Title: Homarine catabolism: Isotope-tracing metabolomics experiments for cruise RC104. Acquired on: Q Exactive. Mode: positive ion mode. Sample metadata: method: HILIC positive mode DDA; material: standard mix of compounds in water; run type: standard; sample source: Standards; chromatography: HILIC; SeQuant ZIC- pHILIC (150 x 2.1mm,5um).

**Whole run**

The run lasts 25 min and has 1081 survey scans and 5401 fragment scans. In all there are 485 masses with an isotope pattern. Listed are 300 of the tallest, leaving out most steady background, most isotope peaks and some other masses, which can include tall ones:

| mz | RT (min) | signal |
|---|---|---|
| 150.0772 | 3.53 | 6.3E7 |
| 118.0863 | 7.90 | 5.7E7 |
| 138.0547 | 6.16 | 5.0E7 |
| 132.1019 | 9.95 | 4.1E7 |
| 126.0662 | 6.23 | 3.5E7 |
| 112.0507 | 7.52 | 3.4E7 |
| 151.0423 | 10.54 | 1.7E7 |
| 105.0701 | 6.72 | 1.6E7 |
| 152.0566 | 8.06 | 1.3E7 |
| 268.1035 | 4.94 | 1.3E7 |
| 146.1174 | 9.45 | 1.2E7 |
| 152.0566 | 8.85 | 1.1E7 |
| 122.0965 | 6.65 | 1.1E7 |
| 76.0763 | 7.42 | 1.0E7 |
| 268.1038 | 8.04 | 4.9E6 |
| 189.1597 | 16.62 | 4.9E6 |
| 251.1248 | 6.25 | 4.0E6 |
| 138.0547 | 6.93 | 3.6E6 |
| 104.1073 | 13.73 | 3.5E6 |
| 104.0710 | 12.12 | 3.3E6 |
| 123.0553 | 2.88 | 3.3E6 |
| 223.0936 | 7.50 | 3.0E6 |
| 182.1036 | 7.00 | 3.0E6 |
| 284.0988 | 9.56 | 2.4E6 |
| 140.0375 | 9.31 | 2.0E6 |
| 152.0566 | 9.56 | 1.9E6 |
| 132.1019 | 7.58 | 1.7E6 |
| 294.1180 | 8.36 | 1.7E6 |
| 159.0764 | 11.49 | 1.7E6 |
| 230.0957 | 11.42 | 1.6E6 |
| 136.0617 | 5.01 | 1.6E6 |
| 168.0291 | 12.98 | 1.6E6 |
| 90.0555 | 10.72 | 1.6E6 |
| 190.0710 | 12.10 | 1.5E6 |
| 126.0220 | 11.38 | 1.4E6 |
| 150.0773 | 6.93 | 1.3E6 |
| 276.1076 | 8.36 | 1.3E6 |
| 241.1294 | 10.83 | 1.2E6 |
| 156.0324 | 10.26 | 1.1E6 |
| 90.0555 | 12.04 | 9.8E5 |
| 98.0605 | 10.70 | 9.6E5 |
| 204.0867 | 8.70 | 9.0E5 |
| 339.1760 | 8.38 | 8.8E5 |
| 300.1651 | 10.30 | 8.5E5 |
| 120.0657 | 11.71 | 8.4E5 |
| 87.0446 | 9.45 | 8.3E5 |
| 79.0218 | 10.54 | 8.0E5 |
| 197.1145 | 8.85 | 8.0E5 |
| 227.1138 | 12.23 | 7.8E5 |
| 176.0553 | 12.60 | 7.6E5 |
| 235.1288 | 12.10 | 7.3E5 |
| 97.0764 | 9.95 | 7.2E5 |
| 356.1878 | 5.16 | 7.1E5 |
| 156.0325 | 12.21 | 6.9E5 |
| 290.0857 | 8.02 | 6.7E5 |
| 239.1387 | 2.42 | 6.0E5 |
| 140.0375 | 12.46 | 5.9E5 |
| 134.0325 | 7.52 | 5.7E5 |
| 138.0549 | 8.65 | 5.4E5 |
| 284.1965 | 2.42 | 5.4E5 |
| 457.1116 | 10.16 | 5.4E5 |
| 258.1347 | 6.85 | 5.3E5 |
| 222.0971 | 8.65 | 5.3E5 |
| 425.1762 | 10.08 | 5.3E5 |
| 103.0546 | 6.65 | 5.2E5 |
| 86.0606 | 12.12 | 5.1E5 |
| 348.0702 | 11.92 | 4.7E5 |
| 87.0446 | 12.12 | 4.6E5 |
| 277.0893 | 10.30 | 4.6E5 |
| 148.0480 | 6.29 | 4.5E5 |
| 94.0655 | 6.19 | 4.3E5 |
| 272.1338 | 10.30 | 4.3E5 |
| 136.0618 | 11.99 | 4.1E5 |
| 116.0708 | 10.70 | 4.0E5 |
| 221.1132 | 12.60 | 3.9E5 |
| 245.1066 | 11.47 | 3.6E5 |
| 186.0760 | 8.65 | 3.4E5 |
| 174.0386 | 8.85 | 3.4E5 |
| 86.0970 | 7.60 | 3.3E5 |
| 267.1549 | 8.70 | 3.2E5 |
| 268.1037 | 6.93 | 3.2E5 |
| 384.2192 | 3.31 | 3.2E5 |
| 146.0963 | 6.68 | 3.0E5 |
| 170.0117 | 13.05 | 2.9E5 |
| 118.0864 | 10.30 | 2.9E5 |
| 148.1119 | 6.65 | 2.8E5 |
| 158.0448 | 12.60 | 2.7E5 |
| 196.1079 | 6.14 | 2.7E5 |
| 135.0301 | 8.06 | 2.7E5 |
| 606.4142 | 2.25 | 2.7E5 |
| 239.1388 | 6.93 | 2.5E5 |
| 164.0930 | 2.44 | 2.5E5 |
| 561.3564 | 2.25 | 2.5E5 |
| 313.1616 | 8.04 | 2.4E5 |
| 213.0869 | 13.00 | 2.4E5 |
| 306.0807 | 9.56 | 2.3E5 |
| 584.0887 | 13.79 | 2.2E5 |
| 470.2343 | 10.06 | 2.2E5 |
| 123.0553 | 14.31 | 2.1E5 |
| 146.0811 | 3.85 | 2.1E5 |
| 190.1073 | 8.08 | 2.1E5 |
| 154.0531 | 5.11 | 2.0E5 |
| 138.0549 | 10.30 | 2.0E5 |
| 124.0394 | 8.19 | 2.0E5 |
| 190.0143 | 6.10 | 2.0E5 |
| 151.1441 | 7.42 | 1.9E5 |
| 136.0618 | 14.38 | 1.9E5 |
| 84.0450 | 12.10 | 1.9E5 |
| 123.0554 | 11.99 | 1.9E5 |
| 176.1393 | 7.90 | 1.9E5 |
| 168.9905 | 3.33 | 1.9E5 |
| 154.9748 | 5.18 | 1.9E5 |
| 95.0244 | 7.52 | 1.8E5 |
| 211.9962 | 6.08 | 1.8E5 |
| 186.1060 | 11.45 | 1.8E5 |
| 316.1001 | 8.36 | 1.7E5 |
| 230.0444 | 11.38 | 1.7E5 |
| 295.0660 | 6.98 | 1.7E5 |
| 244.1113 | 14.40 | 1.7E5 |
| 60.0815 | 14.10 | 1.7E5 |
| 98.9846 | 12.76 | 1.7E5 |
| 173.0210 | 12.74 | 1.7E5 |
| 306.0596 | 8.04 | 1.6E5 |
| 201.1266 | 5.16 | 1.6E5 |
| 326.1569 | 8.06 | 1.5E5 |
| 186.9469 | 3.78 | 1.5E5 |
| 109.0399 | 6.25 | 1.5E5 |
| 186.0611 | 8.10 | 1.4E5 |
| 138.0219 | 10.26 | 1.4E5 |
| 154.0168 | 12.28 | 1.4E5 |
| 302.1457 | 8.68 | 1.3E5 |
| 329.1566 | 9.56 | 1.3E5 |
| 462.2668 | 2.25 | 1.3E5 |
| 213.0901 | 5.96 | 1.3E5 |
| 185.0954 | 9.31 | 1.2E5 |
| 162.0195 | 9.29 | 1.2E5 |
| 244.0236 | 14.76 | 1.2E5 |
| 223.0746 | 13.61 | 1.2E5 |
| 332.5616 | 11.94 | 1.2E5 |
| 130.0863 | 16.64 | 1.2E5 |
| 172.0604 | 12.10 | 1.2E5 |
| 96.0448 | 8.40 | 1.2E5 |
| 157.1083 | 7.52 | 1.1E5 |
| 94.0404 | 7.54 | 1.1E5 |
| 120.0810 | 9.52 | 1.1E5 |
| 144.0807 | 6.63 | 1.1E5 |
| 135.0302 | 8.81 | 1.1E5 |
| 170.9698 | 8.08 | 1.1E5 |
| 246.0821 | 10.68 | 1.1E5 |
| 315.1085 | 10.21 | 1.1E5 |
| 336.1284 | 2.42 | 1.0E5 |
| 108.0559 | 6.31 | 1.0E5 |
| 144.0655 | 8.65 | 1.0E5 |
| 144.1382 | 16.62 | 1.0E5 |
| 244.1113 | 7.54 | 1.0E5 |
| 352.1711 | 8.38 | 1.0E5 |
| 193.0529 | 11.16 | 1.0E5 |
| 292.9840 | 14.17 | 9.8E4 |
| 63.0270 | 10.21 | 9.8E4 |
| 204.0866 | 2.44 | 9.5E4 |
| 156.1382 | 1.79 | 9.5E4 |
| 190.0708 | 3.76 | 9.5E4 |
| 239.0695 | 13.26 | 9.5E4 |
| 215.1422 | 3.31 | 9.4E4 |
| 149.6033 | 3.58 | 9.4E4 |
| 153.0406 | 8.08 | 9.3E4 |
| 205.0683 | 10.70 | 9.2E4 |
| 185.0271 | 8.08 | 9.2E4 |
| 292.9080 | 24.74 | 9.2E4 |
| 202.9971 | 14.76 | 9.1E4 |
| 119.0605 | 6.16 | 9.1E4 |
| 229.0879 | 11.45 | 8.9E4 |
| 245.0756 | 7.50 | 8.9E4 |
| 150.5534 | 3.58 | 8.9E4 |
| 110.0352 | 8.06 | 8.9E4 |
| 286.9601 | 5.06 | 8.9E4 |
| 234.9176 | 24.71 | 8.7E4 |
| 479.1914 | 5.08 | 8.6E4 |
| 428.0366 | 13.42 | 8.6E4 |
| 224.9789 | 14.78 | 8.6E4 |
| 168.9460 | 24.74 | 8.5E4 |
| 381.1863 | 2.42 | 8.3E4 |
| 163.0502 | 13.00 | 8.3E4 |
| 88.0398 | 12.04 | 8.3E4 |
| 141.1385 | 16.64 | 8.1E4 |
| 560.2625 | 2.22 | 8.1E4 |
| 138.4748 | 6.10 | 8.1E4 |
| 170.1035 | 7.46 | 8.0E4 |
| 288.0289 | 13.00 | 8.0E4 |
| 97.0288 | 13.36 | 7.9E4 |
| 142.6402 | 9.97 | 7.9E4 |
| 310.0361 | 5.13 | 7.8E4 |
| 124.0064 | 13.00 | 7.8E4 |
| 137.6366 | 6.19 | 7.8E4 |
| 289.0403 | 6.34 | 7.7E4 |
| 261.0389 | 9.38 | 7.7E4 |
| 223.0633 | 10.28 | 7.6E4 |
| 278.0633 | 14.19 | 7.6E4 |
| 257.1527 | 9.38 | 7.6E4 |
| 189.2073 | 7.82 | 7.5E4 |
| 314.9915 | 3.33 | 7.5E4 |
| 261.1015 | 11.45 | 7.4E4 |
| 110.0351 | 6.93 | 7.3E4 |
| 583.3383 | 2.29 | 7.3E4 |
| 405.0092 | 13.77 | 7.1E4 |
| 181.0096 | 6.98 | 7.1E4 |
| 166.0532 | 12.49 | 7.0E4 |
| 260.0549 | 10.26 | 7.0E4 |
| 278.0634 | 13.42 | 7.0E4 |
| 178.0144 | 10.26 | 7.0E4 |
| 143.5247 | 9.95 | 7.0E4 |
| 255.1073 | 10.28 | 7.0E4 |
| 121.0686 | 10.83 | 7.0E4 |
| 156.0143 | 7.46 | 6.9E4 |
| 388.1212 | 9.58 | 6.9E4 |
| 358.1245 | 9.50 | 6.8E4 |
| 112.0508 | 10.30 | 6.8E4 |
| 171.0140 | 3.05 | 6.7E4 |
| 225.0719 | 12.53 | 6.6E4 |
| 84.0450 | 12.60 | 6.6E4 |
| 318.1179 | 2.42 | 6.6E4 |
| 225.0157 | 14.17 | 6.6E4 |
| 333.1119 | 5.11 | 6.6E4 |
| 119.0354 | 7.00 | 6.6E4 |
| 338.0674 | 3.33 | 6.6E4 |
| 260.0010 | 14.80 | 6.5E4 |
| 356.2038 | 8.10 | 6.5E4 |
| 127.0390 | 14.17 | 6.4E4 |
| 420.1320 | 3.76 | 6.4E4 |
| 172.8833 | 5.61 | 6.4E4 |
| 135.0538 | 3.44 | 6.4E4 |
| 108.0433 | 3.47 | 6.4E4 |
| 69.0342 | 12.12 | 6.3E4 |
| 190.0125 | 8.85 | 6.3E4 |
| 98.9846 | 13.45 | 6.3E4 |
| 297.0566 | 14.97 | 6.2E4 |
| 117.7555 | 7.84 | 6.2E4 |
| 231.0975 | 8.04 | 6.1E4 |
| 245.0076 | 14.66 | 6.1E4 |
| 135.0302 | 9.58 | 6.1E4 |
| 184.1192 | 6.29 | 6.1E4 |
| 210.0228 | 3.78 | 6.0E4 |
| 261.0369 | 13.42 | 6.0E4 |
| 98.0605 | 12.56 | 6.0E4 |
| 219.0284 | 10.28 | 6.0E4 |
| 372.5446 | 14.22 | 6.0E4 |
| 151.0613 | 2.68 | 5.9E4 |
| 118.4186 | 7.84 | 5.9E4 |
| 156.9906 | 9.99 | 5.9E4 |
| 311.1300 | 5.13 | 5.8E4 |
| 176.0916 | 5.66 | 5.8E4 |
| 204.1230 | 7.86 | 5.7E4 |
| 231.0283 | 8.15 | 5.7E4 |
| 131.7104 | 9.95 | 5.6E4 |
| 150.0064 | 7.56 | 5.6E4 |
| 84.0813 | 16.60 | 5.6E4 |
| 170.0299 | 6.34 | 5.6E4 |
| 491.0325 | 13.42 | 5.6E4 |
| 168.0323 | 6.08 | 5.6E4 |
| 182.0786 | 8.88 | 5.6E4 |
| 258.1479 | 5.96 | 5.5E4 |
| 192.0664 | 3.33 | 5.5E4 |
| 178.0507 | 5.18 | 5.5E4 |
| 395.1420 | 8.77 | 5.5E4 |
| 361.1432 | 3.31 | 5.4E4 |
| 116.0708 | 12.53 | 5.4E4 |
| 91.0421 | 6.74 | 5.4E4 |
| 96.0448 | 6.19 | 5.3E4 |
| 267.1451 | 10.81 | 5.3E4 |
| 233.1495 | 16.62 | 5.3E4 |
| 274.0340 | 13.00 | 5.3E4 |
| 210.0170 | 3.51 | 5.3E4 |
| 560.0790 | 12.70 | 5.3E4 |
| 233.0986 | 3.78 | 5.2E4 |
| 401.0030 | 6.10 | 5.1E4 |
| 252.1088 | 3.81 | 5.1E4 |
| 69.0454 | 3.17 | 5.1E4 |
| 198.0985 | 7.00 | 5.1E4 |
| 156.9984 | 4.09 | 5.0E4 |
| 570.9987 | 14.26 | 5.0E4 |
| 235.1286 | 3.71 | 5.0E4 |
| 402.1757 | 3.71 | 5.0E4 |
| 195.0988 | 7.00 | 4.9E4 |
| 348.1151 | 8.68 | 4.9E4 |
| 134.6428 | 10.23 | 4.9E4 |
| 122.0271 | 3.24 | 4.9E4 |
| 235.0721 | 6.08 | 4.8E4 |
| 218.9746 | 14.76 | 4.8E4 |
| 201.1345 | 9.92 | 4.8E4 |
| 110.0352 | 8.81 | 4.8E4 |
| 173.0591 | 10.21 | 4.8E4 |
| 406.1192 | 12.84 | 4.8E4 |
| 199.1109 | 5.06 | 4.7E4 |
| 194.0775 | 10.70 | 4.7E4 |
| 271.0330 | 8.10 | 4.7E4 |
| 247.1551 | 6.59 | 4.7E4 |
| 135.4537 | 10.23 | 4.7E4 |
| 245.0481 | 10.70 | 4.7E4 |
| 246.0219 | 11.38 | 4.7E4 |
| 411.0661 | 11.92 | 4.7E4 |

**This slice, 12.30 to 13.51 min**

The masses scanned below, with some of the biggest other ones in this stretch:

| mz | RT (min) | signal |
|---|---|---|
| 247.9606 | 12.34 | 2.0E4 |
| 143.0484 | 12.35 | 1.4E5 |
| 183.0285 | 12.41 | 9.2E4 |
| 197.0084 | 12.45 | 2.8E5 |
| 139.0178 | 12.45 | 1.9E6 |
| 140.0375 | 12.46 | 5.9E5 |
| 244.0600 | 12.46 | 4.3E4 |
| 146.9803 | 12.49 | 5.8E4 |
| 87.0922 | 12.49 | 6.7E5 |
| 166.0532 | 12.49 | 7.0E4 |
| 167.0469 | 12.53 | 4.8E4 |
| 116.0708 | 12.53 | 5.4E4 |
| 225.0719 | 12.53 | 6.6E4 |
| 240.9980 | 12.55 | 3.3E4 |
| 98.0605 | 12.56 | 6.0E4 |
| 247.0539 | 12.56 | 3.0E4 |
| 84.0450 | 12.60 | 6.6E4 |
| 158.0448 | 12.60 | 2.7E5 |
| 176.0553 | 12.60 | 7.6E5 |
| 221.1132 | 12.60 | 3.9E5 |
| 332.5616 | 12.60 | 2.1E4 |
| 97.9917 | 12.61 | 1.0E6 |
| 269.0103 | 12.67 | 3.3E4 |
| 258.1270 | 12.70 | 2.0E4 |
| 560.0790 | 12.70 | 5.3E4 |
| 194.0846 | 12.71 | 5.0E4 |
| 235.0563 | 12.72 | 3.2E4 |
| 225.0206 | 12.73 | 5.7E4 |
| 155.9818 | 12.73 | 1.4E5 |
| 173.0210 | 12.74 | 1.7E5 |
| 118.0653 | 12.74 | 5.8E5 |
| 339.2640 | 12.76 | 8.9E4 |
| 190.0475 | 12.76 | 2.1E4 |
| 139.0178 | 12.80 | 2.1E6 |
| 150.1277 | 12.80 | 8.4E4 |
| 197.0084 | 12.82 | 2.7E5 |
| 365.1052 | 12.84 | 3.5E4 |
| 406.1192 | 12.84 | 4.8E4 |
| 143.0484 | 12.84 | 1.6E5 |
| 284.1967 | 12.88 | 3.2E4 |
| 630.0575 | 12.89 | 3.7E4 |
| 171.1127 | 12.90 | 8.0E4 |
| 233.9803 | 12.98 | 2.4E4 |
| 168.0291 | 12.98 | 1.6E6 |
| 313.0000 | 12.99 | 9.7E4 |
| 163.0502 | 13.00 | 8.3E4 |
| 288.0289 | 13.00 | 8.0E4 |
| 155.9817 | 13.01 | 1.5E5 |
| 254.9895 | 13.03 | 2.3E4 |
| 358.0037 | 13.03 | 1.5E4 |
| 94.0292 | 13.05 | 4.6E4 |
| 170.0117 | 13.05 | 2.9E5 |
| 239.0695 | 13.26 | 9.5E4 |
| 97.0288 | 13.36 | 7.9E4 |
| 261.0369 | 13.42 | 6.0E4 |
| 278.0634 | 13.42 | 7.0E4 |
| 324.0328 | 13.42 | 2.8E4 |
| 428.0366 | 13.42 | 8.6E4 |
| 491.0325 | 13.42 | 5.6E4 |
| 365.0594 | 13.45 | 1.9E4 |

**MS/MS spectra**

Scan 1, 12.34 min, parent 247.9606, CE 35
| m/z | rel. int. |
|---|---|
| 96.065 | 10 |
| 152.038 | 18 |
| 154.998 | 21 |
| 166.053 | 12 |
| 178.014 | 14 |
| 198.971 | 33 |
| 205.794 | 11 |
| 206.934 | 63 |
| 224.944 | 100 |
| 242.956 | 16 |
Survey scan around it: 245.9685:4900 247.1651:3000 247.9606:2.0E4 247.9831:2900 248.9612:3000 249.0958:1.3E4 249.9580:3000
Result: Likely inorganic or metal-containing ion. A better scan would help confirm this.

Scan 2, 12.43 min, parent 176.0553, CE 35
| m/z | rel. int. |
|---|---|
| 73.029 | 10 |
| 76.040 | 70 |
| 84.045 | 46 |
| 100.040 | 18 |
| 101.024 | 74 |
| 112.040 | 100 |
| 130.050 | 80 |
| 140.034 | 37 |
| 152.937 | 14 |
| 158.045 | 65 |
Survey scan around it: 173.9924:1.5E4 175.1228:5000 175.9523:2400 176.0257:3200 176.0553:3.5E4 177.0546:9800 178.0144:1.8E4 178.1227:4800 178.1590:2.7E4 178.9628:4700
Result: Neutral losses: H2O to 158.045, CH2O2 to 130.050, CH2O2 + H2O to 112.040, C2H5NO2 to 101.024. [M+H]+ of C6H9NO5; best candidate, uncertain: succinylglycine, O=C(O)CCC(=O)NCC(=O)O. Class: Carboxylic acids and derivatives.
Ranked candidates for C6H9NO5 [M+H]+: 68% succinylglycine, O=C(O)CCC(=O)NCC(=O)O; 32% other

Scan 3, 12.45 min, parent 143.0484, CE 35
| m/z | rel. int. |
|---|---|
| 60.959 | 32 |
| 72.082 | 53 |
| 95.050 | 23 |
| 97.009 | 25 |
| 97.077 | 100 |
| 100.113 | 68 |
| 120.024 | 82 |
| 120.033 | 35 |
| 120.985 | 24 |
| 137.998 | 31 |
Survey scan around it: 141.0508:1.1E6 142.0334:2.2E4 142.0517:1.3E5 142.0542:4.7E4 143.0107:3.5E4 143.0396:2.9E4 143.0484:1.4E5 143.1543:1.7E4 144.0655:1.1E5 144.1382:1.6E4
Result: By mass alone: 95.050 C6H7O+. No formula scored well. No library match.

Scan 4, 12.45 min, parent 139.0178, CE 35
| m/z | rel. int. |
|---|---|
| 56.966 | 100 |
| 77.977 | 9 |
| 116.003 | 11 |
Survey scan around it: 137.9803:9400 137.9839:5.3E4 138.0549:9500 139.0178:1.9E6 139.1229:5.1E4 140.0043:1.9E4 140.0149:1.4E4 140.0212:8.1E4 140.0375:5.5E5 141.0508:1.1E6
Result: Likely calcium adduct ion: CaC4H7N2O+. A better scan would help confirm this.

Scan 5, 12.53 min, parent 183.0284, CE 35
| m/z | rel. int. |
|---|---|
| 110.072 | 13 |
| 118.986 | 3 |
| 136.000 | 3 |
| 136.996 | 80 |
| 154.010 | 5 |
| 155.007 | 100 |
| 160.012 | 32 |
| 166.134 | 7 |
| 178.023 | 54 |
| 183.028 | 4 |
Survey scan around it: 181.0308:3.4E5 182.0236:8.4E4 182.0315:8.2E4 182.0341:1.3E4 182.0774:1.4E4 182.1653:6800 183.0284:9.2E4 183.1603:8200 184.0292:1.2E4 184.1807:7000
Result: No formula scored well. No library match.

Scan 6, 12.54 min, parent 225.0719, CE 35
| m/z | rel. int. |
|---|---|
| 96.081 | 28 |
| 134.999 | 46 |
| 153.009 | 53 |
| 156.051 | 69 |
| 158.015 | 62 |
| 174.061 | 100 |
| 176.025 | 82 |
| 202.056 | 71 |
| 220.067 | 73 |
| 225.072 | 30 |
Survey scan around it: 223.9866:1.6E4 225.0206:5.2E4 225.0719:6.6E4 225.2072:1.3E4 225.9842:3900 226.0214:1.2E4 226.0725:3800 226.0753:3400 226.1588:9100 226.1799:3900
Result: No formula scored well. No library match.

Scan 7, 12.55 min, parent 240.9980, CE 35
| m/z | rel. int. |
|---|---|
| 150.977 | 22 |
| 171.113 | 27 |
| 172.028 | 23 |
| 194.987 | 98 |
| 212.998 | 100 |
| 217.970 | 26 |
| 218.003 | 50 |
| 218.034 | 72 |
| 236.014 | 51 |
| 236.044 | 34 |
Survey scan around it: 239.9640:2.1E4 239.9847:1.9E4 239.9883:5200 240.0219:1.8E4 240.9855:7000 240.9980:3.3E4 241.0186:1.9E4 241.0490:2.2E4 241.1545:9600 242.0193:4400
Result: No formula scored well. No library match. The spectrum may be mixed.

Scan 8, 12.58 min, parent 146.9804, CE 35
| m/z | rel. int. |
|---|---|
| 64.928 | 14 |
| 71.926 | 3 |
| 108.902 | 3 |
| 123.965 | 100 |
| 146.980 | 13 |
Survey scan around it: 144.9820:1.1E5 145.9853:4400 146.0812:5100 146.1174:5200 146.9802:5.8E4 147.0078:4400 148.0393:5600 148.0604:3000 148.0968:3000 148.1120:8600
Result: Likely inorganic or metal-containing ion.

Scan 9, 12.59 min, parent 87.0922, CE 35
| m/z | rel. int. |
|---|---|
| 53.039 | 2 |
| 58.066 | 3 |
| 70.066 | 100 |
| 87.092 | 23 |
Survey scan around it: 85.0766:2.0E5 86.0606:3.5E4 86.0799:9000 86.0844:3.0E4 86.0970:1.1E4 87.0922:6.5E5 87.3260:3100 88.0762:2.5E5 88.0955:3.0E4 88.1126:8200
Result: Neutral losses: NH3 to 70.066. Likely formula C4H10N2 ([M+H]+, ion C4H11N2+).
Ranked candidates for C4H10N2 [M+H]+: 11% 2-methylprop-1-ene-1,1-diamine, CC(C)=C(N)N; 4% 1-imino-2-methylpropan-2-amine, CC(C)(N)C=N; 4% but-3-ene-1,1-diamine, C=CCC(N)N; 4% 2-(methylideneamino)propan-2-amine, C=NC(C)(C)N; 3% pyrrolidin-3-amine, NC1CCNC1; 74% other

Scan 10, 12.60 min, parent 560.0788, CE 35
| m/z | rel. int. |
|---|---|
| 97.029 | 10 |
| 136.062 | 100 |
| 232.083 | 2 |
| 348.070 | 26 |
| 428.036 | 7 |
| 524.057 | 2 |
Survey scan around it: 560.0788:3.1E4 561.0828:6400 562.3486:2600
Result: [M+H]+ of C15H23N5O14P2: Adenosine 5'-diphosphoribose, Nc1ncnc2c1ncn2C1OC(COP(=O)(O)OP(=O)(O)OCC(O)C(O)C(O)C=O)C(O)C1O, or an isomer much like it. Class: Purine nucleotides.
Ranked candidates for C15H23N5O14P2 [M+H]+: 13% Adenosine 5'-diphosphoribose, Nc1ncnc2c1ncn2C1OC(COP(=O)(O)OP(=O)(O)OCC2OC(O)C(O)C2O)C(O)C1O; 87% other

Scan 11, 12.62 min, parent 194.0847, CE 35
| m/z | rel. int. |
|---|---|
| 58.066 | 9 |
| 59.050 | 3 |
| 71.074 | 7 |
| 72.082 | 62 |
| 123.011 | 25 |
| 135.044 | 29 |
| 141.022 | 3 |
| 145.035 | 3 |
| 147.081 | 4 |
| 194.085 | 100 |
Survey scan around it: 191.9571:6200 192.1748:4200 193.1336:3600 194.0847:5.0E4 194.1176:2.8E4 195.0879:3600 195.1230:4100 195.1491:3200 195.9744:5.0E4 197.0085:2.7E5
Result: Peaks explained: 123.011 C3H7O3S+, 72.082 C4H10N+, 59.050 C3H7O+, 58.066 C3H8N+. Ion formula probably C7H16NO3S+.

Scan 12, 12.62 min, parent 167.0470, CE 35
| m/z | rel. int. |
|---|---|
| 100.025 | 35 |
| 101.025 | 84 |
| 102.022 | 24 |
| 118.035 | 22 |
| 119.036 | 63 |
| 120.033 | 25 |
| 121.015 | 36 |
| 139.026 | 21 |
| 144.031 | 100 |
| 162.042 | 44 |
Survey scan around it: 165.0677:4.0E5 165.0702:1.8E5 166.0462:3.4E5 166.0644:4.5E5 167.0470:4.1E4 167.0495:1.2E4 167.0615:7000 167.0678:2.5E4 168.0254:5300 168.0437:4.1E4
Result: No formula scored well. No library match. The spectrum may be mixed.

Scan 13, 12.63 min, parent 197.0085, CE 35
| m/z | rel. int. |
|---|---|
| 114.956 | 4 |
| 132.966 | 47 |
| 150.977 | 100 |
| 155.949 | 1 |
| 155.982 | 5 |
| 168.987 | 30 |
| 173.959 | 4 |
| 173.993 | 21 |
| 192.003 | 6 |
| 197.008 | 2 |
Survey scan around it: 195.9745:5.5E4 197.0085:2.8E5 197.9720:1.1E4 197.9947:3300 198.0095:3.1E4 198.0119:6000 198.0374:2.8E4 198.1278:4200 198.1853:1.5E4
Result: Likely inorganic or metal-containing ion.

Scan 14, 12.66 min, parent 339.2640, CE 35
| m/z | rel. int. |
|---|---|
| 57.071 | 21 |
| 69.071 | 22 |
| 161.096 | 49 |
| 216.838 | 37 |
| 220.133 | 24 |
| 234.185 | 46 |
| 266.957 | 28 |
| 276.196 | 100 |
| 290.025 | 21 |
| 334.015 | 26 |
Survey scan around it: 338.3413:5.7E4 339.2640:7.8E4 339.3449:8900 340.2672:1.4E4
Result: By mass alone: 161.096 C11H13O+. Candidate ion formulas, none certain: C19H35N2O3+, score 0.30. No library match.

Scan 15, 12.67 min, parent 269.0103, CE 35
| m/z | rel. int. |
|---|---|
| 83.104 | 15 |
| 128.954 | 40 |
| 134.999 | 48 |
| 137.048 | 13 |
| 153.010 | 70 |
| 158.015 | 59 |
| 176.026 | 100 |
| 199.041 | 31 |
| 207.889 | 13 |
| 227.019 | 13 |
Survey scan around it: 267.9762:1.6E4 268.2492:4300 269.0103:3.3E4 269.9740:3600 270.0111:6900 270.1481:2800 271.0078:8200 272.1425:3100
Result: Likely metal adduct ion.

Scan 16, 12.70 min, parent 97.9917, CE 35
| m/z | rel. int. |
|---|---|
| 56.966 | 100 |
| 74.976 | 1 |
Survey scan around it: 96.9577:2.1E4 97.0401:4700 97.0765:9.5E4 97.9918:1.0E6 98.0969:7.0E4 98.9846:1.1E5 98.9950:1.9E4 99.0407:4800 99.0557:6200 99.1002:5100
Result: Likely inorganic or metal-containing ion. A better scan would help confirm this.

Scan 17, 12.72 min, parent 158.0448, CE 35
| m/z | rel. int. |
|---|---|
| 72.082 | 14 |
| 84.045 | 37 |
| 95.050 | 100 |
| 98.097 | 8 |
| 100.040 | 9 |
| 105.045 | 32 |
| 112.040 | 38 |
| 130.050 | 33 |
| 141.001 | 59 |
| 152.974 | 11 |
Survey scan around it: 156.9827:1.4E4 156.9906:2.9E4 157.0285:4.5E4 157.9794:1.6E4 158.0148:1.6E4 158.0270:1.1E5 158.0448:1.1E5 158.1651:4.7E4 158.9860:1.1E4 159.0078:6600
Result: This mass peaks at the same time as that of scan 2, and together they fit one molecule, C6H9NO5, as [M+H]+ there and [M+H-H2O]+ here. The ion is then C6H8NO4+.

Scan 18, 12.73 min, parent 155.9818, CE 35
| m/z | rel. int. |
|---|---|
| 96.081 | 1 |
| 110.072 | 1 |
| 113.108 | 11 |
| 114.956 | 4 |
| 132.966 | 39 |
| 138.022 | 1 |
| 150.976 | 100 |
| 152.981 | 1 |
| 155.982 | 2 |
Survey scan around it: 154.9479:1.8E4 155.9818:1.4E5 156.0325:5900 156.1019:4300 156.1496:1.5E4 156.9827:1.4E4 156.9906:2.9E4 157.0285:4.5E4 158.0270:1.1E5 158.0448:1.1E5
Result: Likely inorganic or metal-containing ion.

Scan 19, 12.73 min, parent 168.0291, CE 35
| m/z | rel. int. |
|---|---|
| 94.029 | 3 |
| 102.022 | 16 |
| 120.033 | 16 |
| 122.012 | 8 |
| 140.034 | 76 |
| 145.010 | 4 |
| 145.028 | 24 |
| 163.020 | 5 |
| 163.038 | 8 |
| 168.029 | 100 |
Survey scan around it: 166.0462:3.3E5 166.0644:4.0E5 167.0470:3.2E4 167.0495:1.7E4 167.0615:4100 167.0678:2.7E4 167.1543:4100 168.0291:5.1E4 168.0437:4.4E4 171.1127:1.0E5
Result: Neutral losses: CO to 140.034. [M+H]+ of C7H5NO4; best candidate, uncertain: 2,6-Pyridinedicarboxylic acid, O=C(O)c1cccc(C(=O)O)n1.
Ranked candidates for C7H5NO4 [M+H]+: 51% 2,6-Pyridinedicarboxylic acid, O=C(O)c1cccc(C(=O)O)n1; 4% 6-formyl-4-oxo-1H-pyridine-2-carboxylic acid, O=Cc1cc(=O)cc(C(=O)O)[nH]1; 3% 4-formyl-6-oxo-1H-pyridine-2-carboxylic acid, O=Cc1cc(C(=O)O)[nH]c(=O)c1; 42% other

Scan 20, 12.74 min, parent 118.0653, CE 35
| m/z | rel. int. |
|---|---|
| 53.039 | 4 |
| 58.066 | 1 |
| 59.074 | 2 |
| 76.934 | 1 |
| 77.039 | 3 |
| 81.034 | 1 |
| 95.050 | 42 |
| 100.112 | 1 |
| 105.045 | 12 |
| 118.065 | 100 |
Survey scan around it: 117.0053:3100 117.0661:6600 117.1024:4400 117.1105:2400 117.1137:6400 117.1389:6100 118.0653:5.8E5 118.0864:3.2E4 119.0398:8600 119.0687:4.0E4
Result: Ion formula probably C8H8N+.

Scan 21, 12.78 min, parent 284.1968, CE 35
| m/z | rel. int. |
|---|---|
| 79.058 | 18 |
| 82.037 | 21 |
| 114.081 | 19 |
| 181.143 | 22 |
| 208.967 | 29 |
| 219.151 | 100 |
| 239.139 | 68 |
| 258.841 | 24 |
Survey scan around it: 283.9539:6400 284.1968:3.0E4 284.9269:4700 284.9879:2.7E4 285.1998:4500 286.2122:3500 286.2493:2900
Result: Likely inorganic or metal-containing ion. A better scan would help confirm this.

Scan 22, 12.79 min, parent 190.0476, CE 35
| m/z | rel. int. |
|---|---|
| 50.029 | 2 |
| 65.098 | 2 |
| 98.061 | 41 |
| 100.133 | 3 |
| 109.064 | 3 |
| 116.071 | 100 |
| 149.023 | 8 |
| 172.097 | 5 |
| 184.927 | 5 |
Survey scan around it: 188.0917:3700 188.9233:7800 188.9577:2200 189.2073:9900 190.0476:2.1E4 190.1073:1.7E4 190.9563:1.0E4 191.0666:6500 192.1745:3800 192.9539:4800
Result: Ion formula probably C3H13NO6P+. Another ion of the same compound would help confirm this. Some main peaks are unassigned, so the spectrum may be mixed.

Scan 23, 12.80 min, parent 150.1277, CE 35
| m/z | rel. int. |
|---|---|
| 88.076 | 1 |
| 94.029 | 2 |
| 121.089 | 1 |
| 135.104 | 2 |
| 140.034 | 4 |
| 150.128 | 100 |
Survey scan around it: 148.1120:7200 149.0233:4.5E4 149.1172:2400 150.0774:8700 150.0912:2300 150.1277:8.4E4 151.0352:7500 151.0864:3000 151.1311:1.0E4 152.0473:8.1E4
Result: Ion formula probably C10H16N+.

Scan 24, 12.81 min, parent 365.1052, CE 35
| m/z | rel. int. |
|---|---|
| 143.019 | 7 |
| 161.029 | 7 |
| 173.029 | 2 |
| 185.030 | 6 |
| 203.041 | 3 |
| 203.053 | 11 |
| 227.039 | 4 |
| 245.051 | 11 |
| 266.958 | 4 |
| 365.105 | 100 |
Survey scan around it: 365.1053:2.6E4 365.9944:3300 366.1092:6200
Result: Neutral losses: C6H10O5 to 203.053. Assigned product ions: 245.051 C6H13O10+, 227.039 C6H11O9+, 203.053 C6H12NaO6+, 185.030 C4H9O8+. Ion formula probably C12H22NaO11+.

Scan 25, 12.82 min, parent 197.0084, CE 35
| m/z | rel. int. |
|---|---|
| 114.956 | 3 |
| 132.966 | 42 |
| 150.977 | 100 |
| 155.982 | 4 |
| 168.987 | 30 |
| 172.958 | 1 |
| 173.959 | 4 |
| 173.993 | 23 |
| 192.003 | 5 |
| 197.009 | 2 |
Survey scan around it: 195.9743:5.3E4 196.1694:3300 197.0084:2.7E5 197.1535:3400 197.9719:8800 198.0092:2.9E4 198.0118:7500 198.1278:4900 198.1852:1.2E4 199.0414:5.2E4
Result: Likely inorganic or metal-containing ion.

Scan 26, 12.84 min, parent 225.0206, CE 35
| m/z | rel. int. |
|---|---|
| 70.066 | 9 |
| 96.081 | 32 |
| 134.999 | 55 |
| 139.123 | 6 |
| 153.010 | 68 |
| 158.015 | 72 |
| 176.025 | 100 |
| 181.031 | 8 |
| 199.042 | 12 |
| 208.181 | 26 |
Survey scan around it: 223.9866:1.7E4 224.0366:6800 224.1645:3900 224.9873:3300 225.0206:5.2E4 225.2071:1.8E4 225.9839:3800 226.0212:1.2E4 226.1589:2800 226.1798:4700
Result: No formula scored well. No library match.

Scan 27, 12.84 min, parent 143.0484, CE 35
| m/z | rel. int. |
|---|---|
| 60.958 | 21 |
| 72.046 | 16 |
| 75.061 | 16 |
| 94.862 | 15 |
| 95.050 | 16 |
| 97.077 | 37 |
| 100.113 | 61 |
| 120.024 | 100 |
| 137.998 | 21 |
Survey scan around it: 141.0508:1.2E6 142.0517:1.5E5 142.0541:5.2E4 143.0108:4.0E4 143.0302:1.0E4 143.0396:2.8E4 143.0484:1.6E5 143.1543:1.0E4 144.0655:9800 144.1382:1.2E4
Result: By mass alone: 95.050 C6H7O+. No formula scored well. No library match.

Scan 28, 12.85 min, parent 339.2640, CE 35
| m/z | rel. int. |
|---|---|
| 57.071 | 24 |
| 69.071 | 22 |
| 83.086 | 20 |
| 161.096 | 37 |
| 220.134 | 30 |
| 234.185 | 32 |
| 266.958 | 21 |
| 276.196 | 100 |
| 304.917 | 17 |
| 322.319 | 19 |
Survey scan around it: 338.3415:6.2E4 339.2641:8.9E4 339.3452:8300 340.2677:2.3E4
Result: By mass alone: 161.096 C11H13O+, 83.086 C6H11+. Candidate ion formulas, none certain: C19H35N2O3+, score 0.59. If right, neutral C19H34N2O3, [M+H]+. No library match.

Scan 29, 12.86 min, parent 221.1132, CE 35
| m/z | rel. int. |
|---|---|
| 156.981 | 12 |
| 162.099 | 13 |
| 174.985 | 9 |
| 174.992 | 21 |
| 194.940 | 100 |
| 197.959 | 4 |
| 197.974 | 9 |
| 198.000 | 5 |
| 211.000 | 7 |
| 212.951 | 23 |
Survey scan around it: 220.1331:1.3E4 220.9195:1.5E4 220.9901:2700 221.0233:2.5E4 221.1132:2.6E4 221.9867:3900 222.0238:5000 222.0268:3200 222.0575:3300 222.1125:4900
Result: Ion formula probably C8H17N2O5+. Another ion of the same compound would help confirm this. Some main peaks are unassigned, so the spectrum may be mixed. The spectrum may be mixed.

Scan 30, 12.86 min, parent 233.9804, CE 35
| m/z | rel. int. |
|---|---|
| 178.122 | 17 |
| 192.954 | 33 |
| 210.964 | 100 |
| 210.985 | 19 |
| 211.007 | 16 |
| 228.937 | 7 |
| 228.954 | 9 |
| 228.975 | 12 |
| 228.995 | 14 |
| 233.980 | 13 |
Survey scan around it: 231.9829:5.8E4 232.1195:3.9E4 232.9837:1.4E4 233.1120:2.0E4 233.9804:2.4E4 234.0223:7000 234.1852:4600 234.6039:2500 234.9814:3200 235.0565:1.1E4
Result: Likely inorganic or metal-containing ion.

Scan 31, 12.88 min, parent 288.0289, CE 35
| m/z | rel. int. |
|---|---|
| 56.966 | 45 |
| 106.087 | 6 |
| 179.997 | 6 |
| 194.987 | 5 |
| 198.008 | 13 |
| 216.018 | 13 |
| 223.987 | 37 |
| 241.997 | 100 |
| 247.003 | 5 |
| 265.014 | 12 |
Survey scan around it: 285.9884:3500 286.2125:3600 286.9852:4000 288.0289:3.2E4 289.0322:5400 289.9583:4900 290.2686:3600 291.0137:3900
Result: Likely calcium adduct ion: CaC11H10N3O4+.

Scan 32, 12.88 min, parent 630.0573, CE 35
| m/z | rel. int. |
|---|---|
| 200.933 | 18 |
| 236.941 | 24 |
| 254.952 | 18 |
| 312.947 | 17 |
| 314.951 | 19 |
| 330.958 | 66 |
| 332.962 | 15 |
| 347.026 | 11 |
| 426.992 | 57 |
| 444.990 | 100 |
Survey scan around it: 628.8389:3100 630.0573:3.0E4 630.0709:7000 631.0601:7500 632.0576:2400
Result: No formula scored well. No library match.

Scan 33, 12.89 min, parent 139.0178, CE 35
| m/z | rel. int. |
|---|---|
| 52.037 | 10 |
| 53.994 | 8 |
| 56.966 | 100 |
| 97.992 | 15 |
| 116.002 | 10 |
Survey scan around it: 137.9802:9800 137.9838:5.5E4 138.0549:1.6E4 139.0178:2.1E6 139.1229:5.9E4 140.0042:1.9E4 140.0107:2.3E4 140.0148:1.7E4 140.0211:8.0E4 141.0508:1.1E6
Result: Likely calcium adduct ion: CaC4H7N2O+. A better scan would help confirm this.

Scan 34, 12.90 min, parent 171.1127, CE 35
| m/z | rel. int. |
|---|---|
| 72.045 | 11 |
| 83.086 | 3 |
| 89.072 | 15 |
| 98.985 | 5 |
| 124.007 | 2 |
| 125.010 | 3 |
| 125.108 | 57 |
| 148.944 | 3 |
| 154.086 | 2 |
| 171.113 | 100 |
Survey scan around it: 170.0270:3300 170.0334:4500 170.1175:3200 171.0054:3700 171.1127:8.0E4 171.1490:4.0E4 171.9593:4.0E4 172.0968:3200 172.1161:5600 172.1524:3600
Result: Neutral losses: CH2O2 to 125.108. Likely formula C8H14N2O2 ([M+H]+, ion C8H15N2O2+). Class: Carboxylic acids and derivatives.

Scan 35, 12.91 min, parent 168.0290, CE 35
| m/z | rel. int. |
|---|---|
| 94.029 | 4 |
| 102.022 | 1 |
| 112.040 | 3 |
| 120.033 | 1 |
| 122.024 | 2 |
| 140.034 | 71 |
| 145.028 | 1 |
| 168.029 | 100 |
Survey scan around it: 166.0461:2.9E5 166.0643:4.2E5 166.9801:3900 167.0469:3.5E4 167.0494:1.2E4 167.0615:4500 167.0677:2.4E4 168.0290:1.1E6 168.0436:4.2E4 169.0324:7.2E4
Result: Neutral losses: CO to 140.034. [M+H]+ of C7H5NO4; best candidate, uncertain: 2,6-Pyridinedicarboxylic acid, O=C(O)c1cccc(C(=O)O)n1. Class: Pyridines and derivatives.
Ranked candidates for C7H5NO4 [M+H]+: 52% 2,6-Pyridinedicarboxylic acid, O=C(O)c1cccc(C(=O)O)n1; 5% 6-formyl-5-hydroxypyridine-2-carboxylic acid, O=Cc1nc(C(=O)O)ccc1O; 3% 6-formyl-4-oxo-1H-pyridine-2-carboxylic acid, O=Cc1cc(=O)cc(C(=O)O)[nH]1; 40% other

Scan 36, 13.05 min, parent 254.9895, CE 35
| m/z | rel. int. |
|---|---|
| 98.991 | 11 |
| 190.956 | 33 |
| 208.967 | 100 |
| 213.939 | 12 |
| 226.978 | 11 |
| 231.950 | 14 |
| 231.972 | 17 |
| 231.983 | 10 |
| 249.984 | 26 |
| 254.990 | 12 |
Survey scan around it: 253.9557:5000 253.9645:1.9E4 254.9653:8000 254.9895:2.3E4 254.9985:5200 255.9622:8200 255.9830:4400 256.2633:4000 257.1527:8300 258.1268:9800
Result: Likely inorganic or metal-containing ion.

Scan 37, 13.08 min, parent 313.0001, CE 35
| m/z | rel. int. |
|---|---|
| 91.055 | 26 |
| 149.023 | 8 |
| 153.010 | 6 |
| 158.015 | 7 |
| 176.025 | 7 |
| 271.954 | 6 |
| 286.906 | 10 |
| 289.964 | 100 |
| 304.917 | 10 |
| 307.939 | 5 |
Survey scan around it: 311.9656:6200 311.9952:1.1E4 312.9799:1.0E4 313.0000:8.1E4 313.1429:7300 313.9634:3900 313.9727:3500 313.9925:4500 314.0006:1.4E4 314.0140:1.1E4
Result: By mass alone: 149.023 C8H5O3+, 91.055 C7H7+. Commonly read as 91.055 (benzyl or tropylium), though other structures fit. No formula scored well. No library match.

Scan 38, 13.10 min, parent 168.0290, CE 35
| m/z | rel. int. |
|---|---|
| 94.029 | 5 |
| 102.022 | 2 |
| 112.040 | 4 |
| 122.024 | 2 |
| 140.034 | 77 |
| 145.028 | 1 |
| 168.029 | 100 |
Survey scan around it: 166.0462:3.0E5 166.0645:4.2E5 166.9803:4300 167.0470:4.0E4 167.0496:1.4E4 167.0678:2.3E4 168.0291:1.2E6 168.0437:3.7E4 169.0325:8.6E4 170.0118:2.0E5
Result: Neutral losses: CO to 140.034. [M+H]+ of C7H5NO4; best candidate, uncertain: 2,6-Pyridinedicarboxylic acid, O=C(O)c1cccc(C(=O)O)n1. Class: Pyridines and derivatives.
Ranked candidates for C7H5NO4 [M+H]+: 52% 2,6-Pyridinedicarboxylic acid, O=C(O)c1cccc(C(=O)O)n1; 5% 6-formyl-5-hydroxypyridine-2-carboxylic acid, O=Cc1nc(C(=O)O)ccc1O; 3% 6-formyl-4-oxo-1H-pyridine-2-carboxylic acid, O=Cc1cc(=O)cc(C(=O)O)[nH]1; 40% other

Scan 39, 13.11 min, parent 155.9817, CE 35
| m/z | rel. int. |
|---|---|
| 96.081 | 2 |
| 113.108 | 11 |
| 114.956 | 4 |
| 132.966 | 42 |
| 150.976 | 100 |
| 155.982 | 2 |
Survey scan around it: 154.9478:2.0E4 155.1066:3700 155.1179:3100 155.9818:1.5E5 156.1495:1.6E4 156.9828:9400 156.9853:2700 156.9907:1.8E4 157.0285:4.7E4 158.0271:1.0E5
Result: Likely inorganic or metal-containing ion.

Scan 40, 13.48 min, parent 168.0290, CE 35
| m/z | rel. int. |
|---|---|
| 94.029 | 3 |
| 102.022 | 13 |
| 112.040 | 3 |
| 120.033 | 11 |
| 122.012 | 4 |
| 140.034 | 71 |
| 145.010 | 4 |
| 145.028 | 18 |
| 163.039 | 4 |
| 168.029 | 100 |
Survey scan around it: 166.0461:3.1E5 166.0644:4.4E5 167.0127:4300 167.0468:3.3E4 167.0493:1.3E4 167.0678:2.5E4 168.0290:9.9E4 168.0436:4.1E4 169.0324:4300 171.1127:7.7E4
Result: Neutral losses: CO to 140.034. Assigned ions: 140.034 C6H6NO3+, 112.040 C5H6NO2+, 94.029 C5H4NO+. [M+H]+ of C7H5NO4; best candidate, uncertain: 2,6-Pyridinedicarboxylic acid, O=C(O)c1cccc(C(=O)O)n1.
Ranked candidates for C7H5NO4 [M+H]+: 52% 2,6-Pyridinedicarboxylic acid, O=C(O)c1cccc(C(=O)O)n1; 4% 6-formyl-4-oxo-1H-pyridine-2-carboxylic acid, O=Cc1cc(=O)cc(C(=O)O)[nH]1; 3% 4-formyl-6-oxo-1H-pyridine-2-carboxylic acid, O=Cc1cc(C(=O)O)[nH]c(=O)c1; 41% other

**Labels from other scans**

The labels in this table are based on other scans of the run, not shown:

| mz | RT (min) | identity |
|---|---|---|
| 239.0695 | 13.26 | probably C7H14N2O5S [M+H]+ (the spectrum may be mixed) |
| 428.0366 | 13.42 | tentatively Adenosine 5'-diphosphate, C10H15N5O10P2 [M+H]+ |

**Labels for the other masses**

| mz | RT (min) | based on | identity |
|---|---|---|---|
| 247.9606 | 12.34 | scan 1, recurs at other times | probably an inorganic or metal-containing ion (perhaps background, or a peak's tail) |
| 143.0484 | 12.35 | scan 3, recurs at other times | no label (perhaps background, or a peak's tail) |
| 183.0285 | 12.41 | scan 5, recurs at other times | no label (perhaps background, or a peak's tail) |
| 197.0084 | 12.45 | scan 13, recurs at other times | probably an inorganic or metal-containing ion (perhaps background, or a peak's tail) |
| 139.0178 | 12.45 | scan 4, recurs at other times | probably a calcium adduct ion (perhaps background, or a peak's tail) |
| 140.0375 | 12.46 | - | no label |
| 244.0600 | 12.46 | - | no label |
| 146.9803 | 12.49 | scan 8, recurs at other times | probably an inorganic or metal-containing ion (perhaps background, or a peak's tail) |
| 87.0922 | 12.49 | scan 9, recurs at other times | probably C4H10N2 [M+H]+ (perhaps background, or a peak's tail) |
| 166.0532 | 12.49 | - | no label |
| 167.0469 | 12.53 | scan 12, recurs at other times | no label (perhaps background, or a peak's tail) |
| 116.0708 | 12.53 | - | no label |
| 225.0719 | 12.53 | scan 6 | no label |
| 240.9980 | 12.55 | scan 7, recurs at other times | no label (perhaps background, or a peak's tail) |
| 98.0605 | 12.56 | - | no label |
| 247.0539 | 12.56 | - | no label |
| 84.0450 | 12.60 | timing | probably an in-source fragment of the molecule that gives 176.0553 (tentatively succinylglycine) |
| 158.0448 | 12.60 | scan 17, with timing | probably [M+H-H2O]+ of the molecule that gives 176.0553 (tentatively succinylglycine) |
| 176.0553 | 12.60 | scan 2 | tentatively succinylglycine, C6H9NO5 [M+H]+ |
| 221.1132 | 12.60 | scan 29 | tentatively C8H17N2O5+ (the spectrum may be mixed) |
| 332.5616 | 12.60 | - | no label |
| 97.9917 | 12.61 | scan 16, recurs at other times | probably an inorganic or metal-containing ion (perhaps background, or a peak's tail) |
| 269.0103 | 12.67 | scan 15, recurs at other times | probably a metal adduct ion (perhaps background, or a peak's tail) |
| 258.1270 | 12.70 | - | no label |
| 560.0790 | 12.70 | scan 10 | Adenosine 5'-diphosphoribose or an isomer, C15H23N5O14P2 [M+H]+ |
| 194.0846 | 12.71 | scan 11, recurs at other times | tentatively C7H16NO3S+ (perhaps background, or a peak's tail) |
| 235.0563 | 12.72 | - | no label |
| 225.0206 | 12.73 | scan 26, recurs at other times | no label (perhaps background, or a peak's tail) |
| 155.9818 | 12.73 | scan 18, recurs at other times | probably an inorganic or metal-containing ion (perhaps background, or a peak's tail) |
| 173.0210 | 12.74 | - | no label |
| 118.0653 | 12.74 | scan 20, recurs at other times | tentatively C8H8N+ (perhaps background, or a peak's tail) |
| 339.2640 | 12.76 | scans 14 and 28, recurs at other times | no label (perhaps background, or a peak's tail) |
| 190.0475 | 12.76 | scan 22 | tentatively C3H13NO6P+ (the spectrum may be mixed) |
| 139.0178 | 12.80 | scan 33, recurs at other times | probably a calcium adduct ion (perhaps background, or a peak's tail) |
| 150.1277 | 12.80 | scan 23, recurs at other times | tentatively C10H16N+ (perhaps background, or a peak's tail) |
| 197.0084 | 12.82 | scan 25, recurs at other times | probably an inorganic or metal-containing ion (perhaps background, or a peak's tail) |
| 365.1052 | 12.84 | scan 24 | tentatively C12H22NaO11+ |
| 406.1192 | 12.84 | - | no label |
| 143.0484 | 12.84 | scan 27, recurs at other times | no label (perhaps background, or a peak's tail) |
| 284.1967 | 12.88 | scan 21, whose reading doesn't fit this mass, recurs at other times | no label (perhaps background, or a peak's tail) |
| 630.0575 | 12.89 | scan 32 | no label |
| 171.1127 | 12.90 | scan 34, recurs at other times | probably C8H14N2O2 [M+H]+ (perhaps background, or a peak's tail) |
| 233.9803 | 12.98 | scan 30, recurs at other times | probably an inorganic or metal-containing ion (perhaps background, or a peak's tail) |
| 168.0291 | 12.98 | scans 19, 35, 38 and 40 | tentatively 2,6-Pyridinedicarboxylic acid, C7H5NO4 [M+H]+ |
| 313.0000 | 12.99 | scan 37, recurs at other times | no label (perhaps background, or a peak's tail) |
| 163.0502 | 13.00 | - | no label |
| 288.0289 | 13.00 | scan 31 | probably a calcium adduct ion |
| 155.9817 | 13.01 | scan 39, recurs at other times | probably an inorganic or metal-containing ion (perhaps background, or a peak's tail) |
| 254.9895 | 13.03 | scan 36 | probably an inorganic or metal-containing ion |
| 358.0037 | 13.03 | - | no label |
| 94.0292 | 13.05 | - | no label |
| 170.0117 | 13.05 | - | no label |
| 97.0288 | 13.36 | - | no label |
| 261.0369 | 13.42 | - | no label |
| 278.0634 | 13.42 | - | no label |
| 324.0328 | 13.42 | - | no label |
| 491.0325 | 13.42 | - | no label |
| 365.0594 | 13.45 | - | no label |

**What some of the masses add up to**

- At 12.60 min, 3 masses probably come from one molecule, tentatively succinylglycine (C6H9NO5): 176.0553 [M+H]+, 158.0448 [M+H-H2O]+ and 84.0450 fragment.